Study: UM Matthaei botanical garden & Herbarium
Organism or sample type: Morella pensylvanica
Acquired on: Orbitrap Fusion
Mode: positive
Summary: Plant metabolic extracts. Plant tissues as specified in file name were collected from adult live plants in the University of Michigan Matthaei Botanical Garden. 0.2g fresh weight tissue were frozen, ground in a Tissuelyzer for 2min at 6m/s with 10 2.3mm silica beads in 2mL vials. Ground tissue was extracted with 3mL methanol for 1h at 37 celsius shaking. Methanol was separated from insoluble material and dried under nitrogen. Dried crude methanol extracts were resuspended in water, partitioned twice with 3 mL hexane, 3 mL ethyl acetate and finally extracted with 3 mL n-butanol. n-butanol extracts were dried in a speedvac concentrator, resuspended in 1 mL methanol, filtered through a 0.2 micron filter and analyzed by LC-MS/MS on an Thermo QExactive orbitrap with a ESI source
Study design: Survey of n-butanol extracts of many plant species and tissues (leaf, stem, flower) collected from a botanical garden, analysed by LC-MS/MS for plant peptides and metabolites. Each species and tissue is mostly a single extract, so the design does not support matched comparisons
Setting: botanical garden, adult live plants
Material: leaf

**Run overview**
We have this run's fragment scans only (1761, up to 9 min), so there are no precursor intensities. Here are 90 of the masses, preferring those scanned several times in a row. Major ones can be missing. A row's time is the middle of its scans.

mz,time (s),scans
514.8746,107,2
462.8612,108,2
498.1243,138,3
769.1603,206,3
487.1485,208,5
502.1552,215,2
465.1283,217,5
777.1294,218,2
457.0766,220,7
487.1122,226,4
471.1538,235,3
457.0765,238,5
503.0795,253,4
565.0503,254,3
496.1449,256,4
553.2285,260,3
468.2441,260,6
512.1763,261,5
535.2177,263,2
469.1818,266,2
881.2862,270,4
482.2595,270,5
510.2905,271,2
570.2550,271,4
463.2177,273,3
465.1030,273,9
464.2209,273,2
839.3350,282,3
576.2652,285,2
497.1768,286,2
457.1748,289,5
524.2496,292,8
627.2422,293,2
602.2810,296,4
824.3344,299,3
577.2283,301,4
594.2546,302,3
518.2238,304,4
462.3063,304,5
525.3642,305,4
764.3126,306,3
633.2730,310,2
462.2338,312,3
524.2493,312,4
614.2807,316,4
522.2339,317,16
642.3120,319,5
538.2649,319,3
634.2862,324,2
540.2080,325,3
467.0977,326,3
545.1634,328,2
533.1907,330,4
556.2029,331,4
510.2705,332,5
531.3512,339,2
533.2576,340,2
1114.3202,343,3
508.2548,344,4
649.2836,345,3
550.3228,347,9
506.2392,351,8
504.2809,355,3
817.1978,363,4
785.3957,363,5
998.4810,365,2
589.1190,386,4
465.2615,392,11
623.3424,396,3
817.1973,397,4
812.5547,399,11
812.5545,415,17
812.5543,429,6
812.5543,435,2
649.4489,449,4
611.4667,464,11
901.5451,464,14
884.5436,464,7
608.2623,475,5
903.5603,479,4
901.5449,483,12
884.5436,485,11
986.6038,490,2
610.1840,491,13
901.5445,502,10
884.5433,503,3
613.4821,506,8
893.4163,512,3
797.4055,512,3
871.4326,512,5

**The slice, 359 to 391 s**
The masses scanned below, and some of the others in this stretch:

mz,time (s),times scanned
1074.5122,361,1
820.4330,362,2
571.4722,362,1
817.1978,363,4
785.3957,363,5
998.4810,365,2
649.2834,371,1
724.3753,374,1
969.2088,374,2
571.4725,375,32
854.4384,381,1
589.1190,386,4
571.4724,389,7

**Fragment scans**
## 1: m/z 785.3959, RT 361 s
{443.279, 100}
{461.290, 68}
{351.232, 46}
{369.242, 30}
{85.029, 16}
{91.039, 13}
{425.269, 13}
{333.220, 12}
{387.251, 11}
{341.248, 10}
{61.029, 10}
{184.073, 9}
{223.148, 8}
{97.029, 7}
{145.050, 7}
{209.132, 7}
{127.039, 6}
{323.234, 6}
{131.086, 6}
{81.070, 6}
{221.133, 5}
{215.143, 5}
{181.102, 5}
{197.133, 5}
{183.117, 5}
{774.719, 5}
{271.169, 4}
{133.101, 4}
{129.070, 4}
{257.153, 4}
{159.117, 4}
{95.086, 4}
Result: Best ion formula, uncertain: C39H61O16+. (p = 0.82). Likely class: Steroids and steroid derivatives.
Peak assignments:
- 461.290 = C27H41O6+
- 443.279 = C27H39O5+
- 425.269 = C27H37O4+
- 387.251 = C24H35O4+
- 369.242 = C24H33O3+
- 351.232 = C24H31O2+
- 341.248 = C23H33O2+
- 333.220 = C24H29O+
- 271.169 = C18H23O2+
- 257.153 = C17H21O2+
- 223.148 = C17H19+
- 221.133 = C17H17+
- 215.143 = C15H19O+
- 209.132 = C16H17+
- 197.133 = C15H17+
- 183.117 = C14H15+
- 181.102 = C14H13+
- 159.117 = C12H15+
- 145.050 = C6H9O4+
- 133.101 = C10H13+
- 131.086 = C10H11+
- 129.070 = C10H9+
- 127.039 = C6H7O3+
- 97.029 = C5H5O2+
- 95.086 = C7H11+
- 91.039 = C3H7O3+
- 85.029 = C4H5O2+
- 81.070 = C6H9+
- 61.029 = C2H5O2+

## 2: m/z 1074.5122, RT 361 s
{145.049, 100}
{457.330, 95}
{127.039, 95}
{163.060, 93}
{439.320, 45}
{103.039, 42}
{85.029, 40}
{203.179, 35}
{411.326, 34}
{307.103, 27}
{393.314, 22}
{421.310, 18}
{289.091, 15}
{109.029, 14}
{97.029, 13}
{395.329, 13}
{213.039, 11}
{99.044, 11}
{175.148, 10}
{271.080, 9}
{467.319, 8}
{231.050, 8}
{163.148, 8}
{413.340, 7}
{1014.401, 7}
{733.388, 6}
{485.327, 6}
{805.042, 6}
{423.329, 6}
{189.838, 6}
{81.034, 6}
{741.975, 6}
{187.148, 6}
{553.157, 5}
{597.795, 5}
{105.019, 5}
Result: C51H80NO23+; most likely C51H76O23 as [M+NH4]+. No structure assigned. (p = 0.89).
Peak assignments:
- 733.388 = C32H61O18+
- 485.327 = C30H45O5+
- 457.330 = C29H45O4+
- 439.320 = C29H43O3+
- 421.310 = C29H41O2+
- 413.340 = C28H45O2+
- 411.326 = C28H43O2+
- 395.329 = C28H43O+
- 393.314 = C28H41O+
- 307.103 = C12H19O9+
- 289.091 = C12H17O8+
- 231.050 = C9H11O7+
- 213.039 = C9H9O6+
- 203.179 = C15H23+
- 187.148 = C14H19+
- 175.148 = C13H19+
- 163.148 = C12H19+
- 163.060 = C6H11O5+
- 145.049 = C6H9O4+
- 127.039 = C6H7O3+
- 109.029 = C6H5O2+
- 105.019 = C3H5O4+
- 103.039 = C4H7O3+
- 99.044 = C5H7O2+
- 97.029 = C5H5O2+
- 85.029 = C4H5O2+
- 81.034 = C5H5O+

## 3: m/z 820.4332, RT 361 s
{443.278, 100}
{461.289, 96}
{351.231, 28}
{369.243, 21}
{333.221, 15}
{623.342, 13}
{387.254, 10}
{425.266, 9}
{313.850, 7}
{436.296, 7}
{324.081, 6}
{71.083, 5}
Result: C39H66NO17+; most likely C39H62O17 as [M+NH4]+. No structure assigned. (p = 0.79). Likely class: Steroids and steroid derivatives.
Peak assignments:
- 623.342 = C33H51O11+ (C6H15NO6 lost)
- 461.289 = C27H41O6+
- 443.278 = C27H39O5+
- 387.254 = C24H35O4+
- 369.243 = C24H33O3+
- 351.231 = C24H31O2+
- 333.221 = C24H29O+

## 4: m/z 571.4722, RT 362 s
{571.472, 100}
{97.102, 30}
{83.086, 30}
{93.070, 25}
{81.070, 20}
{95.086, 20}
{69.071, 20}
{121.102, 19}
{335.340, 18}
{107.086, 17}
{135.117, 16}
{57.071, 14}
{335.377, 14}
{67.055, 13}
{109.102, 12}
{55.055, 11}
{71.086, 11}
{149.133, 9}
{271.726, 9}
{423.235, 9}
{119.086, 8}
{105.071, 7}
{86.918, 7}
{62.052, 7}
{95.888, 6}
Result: Best ion formula, uncertain: C37H63O4+.
Peak assignments:
- 571.472 = C37H63O4+ precursor
- 149.133 = C11H17+
- 135.117 = C10H15+
- 121.102 = C9H13+
- 119.086 = C9H11+
- 109.102 = C8H13+
- 107.086 = C8H11+
- 105.071 = C8H9+
- 97.102 = C7H13+
- 95.086 = C7H11+
- 93.070 = C7H9+
- 83.086 = C6H11+
- 81.070 = C6H9+
- 71.086 = C5H11+
- 69.071 = C5H9+
- 67.055 = C5H7+
- 57.071 = C4H9+
- 55.055 = C4H7+

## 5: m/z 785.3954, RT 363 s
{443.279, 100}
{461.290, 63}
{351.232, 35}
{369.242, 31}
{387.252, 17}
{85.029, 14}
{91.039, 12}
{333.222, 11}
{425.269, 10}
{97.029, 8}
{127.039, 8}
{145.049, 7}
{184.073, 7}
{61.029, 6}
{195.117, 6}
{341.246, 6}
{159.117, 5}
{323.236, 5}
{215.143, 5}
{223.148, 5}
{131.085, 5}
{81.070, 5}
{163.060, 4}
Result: Comes out with scan 3, and together they fit one molecule, C39H62O17, as [M+NH4]+ there and [M+H-H2O]+ here. The ion is then C39H61O16+.
Peak assignments:
- 461.290 = C27H41O6+
- 443.279 = C27H39O5+
- 425.269 = C27H37O4+
- 387.252 = C24H35O4+
- 369.242 = C24H33O3+
- 351.232 = C24H31O2+
- 333.222 = C24H29O+
- 323.236 = C23H31O+
- 223.148 = C17H19+
- 215.143 = C15H19O+
- 195.117 = C15H15+
- 163.060 = C6H11O5+
- 159.117 = C12H15+
- 145.049 = C6H9O4+
- 131.085 = C10H11+
- 127.039 = C6H7O3+
- 97.029 = C5H5O2+
- 91.039 = C3H7O3+
- 85.029 = C4H5O2+
- 81.070 = C6H9+
- 61.029 = C2H5O2+

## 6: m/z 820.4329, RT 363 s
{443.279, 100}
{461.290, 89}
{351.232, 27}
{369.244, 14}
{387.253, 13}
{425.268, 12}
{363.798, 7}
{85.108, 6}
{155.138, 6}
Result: C39H66NO17+; most likely C39H62O17 as [M+NH4]+. No structure assigned. (p = 0.80).
Peak assignments:
- 461.290 = C27H41O6+
- 443.279 = C27H39O5+
- 425.268 = C27H37O4+
- 387.253 = C24H35O4+
- 369.244 = C24H33O3+
- 351.232 = C24H31O2+

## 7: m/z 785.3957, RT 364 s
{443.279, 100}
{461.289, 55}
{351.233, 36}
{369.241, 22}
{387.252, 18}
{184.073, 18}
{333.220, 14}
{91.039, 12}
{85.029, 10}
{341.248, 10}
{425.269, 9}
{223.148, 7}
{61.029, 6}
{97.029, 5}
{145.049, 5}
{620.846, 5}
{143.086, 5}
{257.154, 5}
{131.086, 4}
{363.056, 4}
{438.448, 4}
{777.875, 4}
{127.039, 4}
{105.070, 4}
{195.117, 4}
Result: Elutes with scan 3, and together they fit one molecule, C39H62O17, as [M+NH4]+ there and [M+H-H2O]+ here. The ion is then C39H61O16+.
Peak assignments:
- 461.289 = C27H41O6+
- 443.279 = C27H39O5+
- 425.269 = C27H37O4+
- 387.252 = C24H35O4+
- 369.241 = C24H33O3+
- 363.056 = C13H15O12+
- 351.233 = C24H31O2+
- 341.248 = C23H33O2+
- 333.220 = C24H29O+
- 257.154 = C17H21O2+
- 223.148 = C17H19+
- 195.117 = C15H15+
- 145.049 = C6H9O4+
- 143.086 = C11H11+
- 131.086 = C10H11+
- 127.039 = C6H7O3+
- 105.070 = C8H9+
- 97.029 = C5H5O2+
- 91.039 = C3H7O3+
- 85.029 = C4H5O2+
- 61.029 = C2H5O2+

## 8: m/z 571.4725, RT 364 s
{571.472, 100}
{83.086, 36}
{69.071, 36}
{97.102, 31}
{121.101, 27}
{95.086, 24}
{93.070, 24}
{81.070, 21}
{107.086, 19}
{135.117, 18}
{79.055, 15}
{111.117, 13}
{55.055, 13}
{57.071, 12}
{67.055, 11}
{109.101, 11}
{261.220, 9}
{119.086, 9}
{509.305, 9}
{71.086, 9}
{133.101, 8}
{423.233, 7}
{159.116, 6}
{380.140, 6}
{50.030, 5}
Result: Best ion formula, uncertain: C37H63O4+.
Peak assignments:
- 571.472 = C37H63O4+ precursor
- 159.116 = C12H15+
- 135.117 = C10H15+
- 133.101 = C10H13+
- 121.101 = C9H13+
- 119.086 = C9H11+
- 111.117 = C8H15+
- 109.101 = C8H13+
- 107.086 = C8H11+
- 97.102 = C7H13+
- 95.086 = C7H11+
- 93.070 = C7H9+
- 83.086 = C6H11+
- 81.070 = C6H9+
- 79.055 = C6H7+
- 71.086 = C5H11+
- 69.071 = C5H9+
- 67.055 = C5H7+
- 57.071 = C4H9+
- 55.055 = C4H7+

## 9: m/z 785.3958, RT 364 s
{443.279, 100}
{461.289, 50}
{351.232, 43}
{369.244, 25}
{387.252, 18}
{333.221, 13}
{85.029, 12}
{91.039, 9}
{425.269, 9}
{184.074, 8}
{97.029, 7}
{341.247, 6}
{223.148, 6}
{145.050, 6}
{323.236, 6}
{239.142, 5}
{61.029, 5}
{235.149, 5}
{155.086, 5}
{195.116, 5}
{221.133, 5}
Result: Elutes with scan 3, and together they fit one molecule, C39H62O17, as [M+NH4]+ there and [M+H-H2O]+ here. So this ion is probably C39H61O16+.
Peak assignments:
- 461.289 = C27H41O6+
- 443.279 = C27H39O5+
- 425.269 = C27H37O4+
- 387.252 = C24H35O4+
- 369.244 = C24H33O3+
- 351.232 = C24H31O2+
- 341.247 = C23H33O2+
- 333.221 = C24H29O+
- 323.236 = C23H31O+
- 239.142 = C17H19O+
- 235.149 = C18H19+
- 223.148 = C17H19+
- 221.133 = C17H17+
- 195.116 = C15H15+
- 155.086 = C12H11+
- 145.050 = C6H9O4+
- 97.029 = C5H5O2+
- 91.039 = C3H7O3+
- 85.029 = C4H5O2+
- 61.029 = C2H5O2+

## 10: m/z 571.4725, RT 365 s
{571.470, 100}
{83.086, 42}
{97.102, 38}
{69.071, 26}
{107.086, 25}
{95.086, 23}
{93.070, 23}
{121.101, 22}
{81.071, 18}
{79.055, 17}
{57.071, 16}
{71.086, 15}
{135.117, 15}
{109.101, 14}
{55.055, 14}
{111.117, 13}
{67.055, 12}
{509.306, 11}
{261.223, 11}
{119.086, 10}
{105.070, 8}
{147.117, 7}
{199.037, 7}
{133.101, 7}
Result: Best ion formula, uncertain: C37H63O4+.
Peak assignments:
- 571.470 = C37H63O4+ precursor
- 261.223 = C18H29O+
- 147.117 = C11H15+
- 135.117 = C10H15+
- 133.101 = C10H13+
- 121.101 = C9H13+
- 119.086 = C9H11+
- 111.117 = C8H15+
- 109.101 = C8H13+
- 107.086 = C8H11+
- 105.070 = C8H9+
- 97.102 = C7H13+
- 95.086 = C7H11+
- 93.070 = C7H9+
- 83.086 = C6H11+
- 81.071 = C6H9+
- 79.055 = C6H7+
- 71.086 = C5H11+
- 69.071 = C5H9+
- 67.055 = C5H7+
- 57.071 = C4H9+
- 55.055 = C4H7+

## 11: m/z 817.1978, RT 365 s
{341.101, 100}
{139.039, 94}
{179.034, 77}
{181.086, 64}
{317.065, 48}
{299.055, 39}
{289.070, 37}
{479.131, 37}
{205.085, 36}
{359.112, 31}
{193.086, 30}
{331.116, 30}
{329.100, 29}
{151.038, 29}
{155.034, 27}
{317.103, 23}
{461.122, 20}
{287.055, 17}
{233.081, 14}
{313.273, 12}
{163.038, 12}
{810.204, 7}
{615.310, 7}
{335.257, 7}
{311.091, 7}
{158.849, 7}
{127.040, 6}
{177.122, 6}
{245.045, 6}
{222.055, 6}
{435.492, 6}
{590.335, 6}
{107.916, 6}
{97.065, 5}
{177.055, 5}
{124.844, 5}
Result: Fragments with one fitting formula: 127.040 C6H7O3+, 97.065 C6H9O+.

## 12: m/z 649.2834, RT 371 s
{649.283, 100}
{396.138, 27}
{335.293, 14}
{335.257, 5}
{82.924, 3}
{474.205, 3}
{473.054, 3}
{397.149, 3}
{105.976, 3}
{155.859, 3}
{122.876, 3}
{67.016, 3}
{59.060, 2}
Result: C31H46NaO13+; most likely C31H46O13 as [M+Na]+. No structure assigned. This ion alone may not settle the call. (p = 0.90).
Peak assignments:
- 649.283 = C31H46NaO13+ precursor
- 396.138 = C17H25NaO9+•
- 335.293 = C20H40NaO2+
- 67.016 = C2H4NaO+

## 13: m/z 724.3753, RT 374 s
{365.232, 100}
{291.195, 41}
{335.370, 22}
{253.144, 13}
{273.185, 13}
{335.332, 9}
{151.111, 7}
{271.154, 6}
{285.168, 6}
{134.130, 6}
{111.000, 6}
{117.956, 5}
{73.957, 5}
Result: Best ion formula, uncertain: C33H58NO16+. (p = 0.51).
Peak assignments:
- 365.232 = C21H33O5+
- 335.332 = C23H43O+
- 291.195 = C18H27O3+
- 273.185 = C18H25O2+
- 271.154 = C14H23O5+
- 253.144 = C14H21O4+
- 151.111 = C10H15O+

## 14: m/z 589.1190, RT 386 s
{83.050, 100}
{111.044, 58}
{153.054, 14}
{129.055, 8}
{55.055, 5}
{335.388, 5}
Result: Best ion formula, uncertain: C27H25O15+. (p = 0.80).
Peak assignments:
- 153.054 = C8H9O3+
- 129.055 = C6H9O3+
- 111.044 = C6H7O2+
- 83.050 = C5H7O+
- 55.055 = C4H7+

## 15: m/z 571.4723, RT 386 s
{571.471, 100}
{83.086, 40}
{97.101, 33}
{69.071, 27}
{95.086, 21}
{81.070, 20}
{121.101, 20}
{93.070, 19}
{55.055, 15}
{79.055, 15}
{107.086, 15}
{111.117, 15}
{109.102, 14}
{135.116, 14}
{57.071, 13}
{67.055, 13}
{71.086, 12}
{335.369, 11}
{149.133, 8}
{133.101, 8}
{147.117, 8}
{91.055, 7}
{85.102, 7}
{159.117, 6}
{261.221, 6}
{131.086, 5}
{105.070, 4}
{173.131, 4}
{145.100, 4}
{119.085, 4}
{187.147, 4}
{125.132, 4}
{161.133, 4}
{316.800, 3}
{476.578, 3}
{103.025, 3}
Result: The ion is C37H63O4+. (p = 0.99). Likely class: Glycerolipids.
Peak assignments:
- 571.471 = C37H63O4+ precursor
- 335.369 = C24H47+
- 261.221 = C18H29O+
- 161.133 = C12H17+
- 159.117 = C12H15+
- 149.133 = C11H17+
- 147.117 = C11H15+
- 145.100 = C11H13+
- 135.116 = C10H15+
- 133.101 = C10H13+
- 131.086 = C10H11+
- 125.132 = C9H17+
- 121.101 = C9H13+
- 119.085 = C9H11+
- 111.117 = C8H15+
- 109.102 = C8H13+
- 107.086 = C8H11+
- 105.070 = C8H9+
- 97.101 = C7H13+
- 95.086 = C7H11+
- 93.070 = C7H9+
- 91.055 = C7H7+
- 85.102 = C6H13+
- 83.086 = C6H11+
- 81.070 = C6H9+
- 79.055 = C6H7+
- 71.086 = C5H11+
- 69.071 = C5H9+
- 67.055 = C5H7+
- 57.071 = C4H9+
- 55.055 = C4H7+

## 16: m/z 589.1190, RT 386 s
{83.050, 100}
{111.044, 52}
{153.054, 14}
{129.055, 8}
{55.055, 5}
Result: Best ion formula, uncertain: C27H25O15+. (p = 0.80).
Peak assignments:
- 153.054 = C8H9O3+
- 129.055 = C6H9O3+
- 111.044 = C6H7O2+
- 83.050 = C5H7O+
- 55.055 = C4H7+

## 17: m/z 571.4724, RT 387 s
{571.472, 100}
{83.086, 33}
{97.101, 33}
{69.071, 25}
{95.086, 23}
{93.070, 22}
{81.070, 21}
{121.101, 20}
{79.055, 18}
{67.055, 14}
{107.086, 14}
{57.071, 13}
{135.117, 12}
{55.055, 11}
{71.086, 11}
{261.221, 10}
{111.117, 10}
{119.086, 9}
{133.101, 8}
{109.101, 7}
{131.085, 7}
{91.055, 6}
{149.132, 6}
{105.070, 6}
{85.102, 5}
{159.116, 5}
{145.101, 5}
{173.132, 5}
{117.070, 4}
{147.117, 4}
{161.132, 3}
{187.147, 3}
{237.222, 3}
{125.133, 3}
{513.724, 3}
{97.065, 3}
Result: The ion is C37H63O4+. (p = 0.99). Likely class: Glycerolipids.
Peak assignments:
- 571.472 = C37H63O4+ precursor
- 261.221 = C18H29O+
- 237.222 = C16H29O+
- 173.132 = C13H17+
- 161.132 = C12H17+
- 149.132 = C11H17+
- 147.117 = C11H15+
- 145.101 = C11H13+
- 135.117 = C10H15+
- 133.101 = C10H13+
- 131.085 = C10H11+
- 125.133 = C9H17+
- 121.101 = C9H13+
- 119.086 = C9H11+
- 117.070 = C9H9+
- 111.117 = C8H15+
- 109.101 = C8H13+
- 107.086 = C8H11+
- 105.070 = C8H9+
- 97.101 = C7H13+
- 97.065 = C6H9O+
- 95.086 = C7H11+
- 93.070 = C7H9+
- 91.055 = C7H7+
- 85.102 = C6H13+
- 83.086 = C6H11+
- 81.070 = C6H9+
- 79.055 = C6H7+
- 71.086 = C5H11+
- 69.071 = C5H9+
- 67.055 = C5H7+
- 57.071 = C4H9+
- 55.055 = C4H7+

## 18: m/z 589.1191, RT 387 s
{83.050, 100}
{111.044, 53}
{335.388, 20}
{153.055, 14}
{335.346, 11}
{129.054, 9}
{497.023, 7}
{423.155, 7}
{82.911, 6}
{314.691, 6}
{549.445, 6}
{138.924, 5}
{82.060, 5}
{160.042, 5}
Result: Fragments with one fitting formula: 111.044 C6H7O2+, 83.050 C5H7O+.

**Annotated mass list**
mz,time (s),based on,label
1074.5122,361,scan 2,probably C51H76O23 [M+NH4]+
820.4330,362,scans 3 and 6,probably C39H62O17 [M+NH4]+
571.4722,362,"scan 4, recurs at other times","tentatively C37H63O4+ (perhaps background, or a peak's tail)"
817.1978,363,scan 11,no label
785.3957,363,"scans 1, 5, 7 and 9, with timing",probably [M+H-H2O]+ of the molecule that gives 820.4330 (C39H62O17)
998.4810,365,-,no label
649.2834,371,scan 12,probably C31H46O13 [M+Na]+
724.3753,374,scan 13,tentatively C33H58NO16+
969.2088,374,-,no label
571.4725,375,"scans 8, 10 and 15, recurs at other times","tentatively C37H63O4+ (perhaps background, or a peak's tail)"
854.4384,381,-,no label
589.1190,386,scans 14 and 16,tentatively C27H25O15+
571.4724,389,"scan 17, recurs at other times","C37H63O4+ (perhaps background, or a peak's tail)"

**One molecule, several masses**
- At 362 s, 2 masses probably come from one molecule, C39H62O17: 820.4330 [M+NH4]+ and 785.3957 [M+H-H2O]+.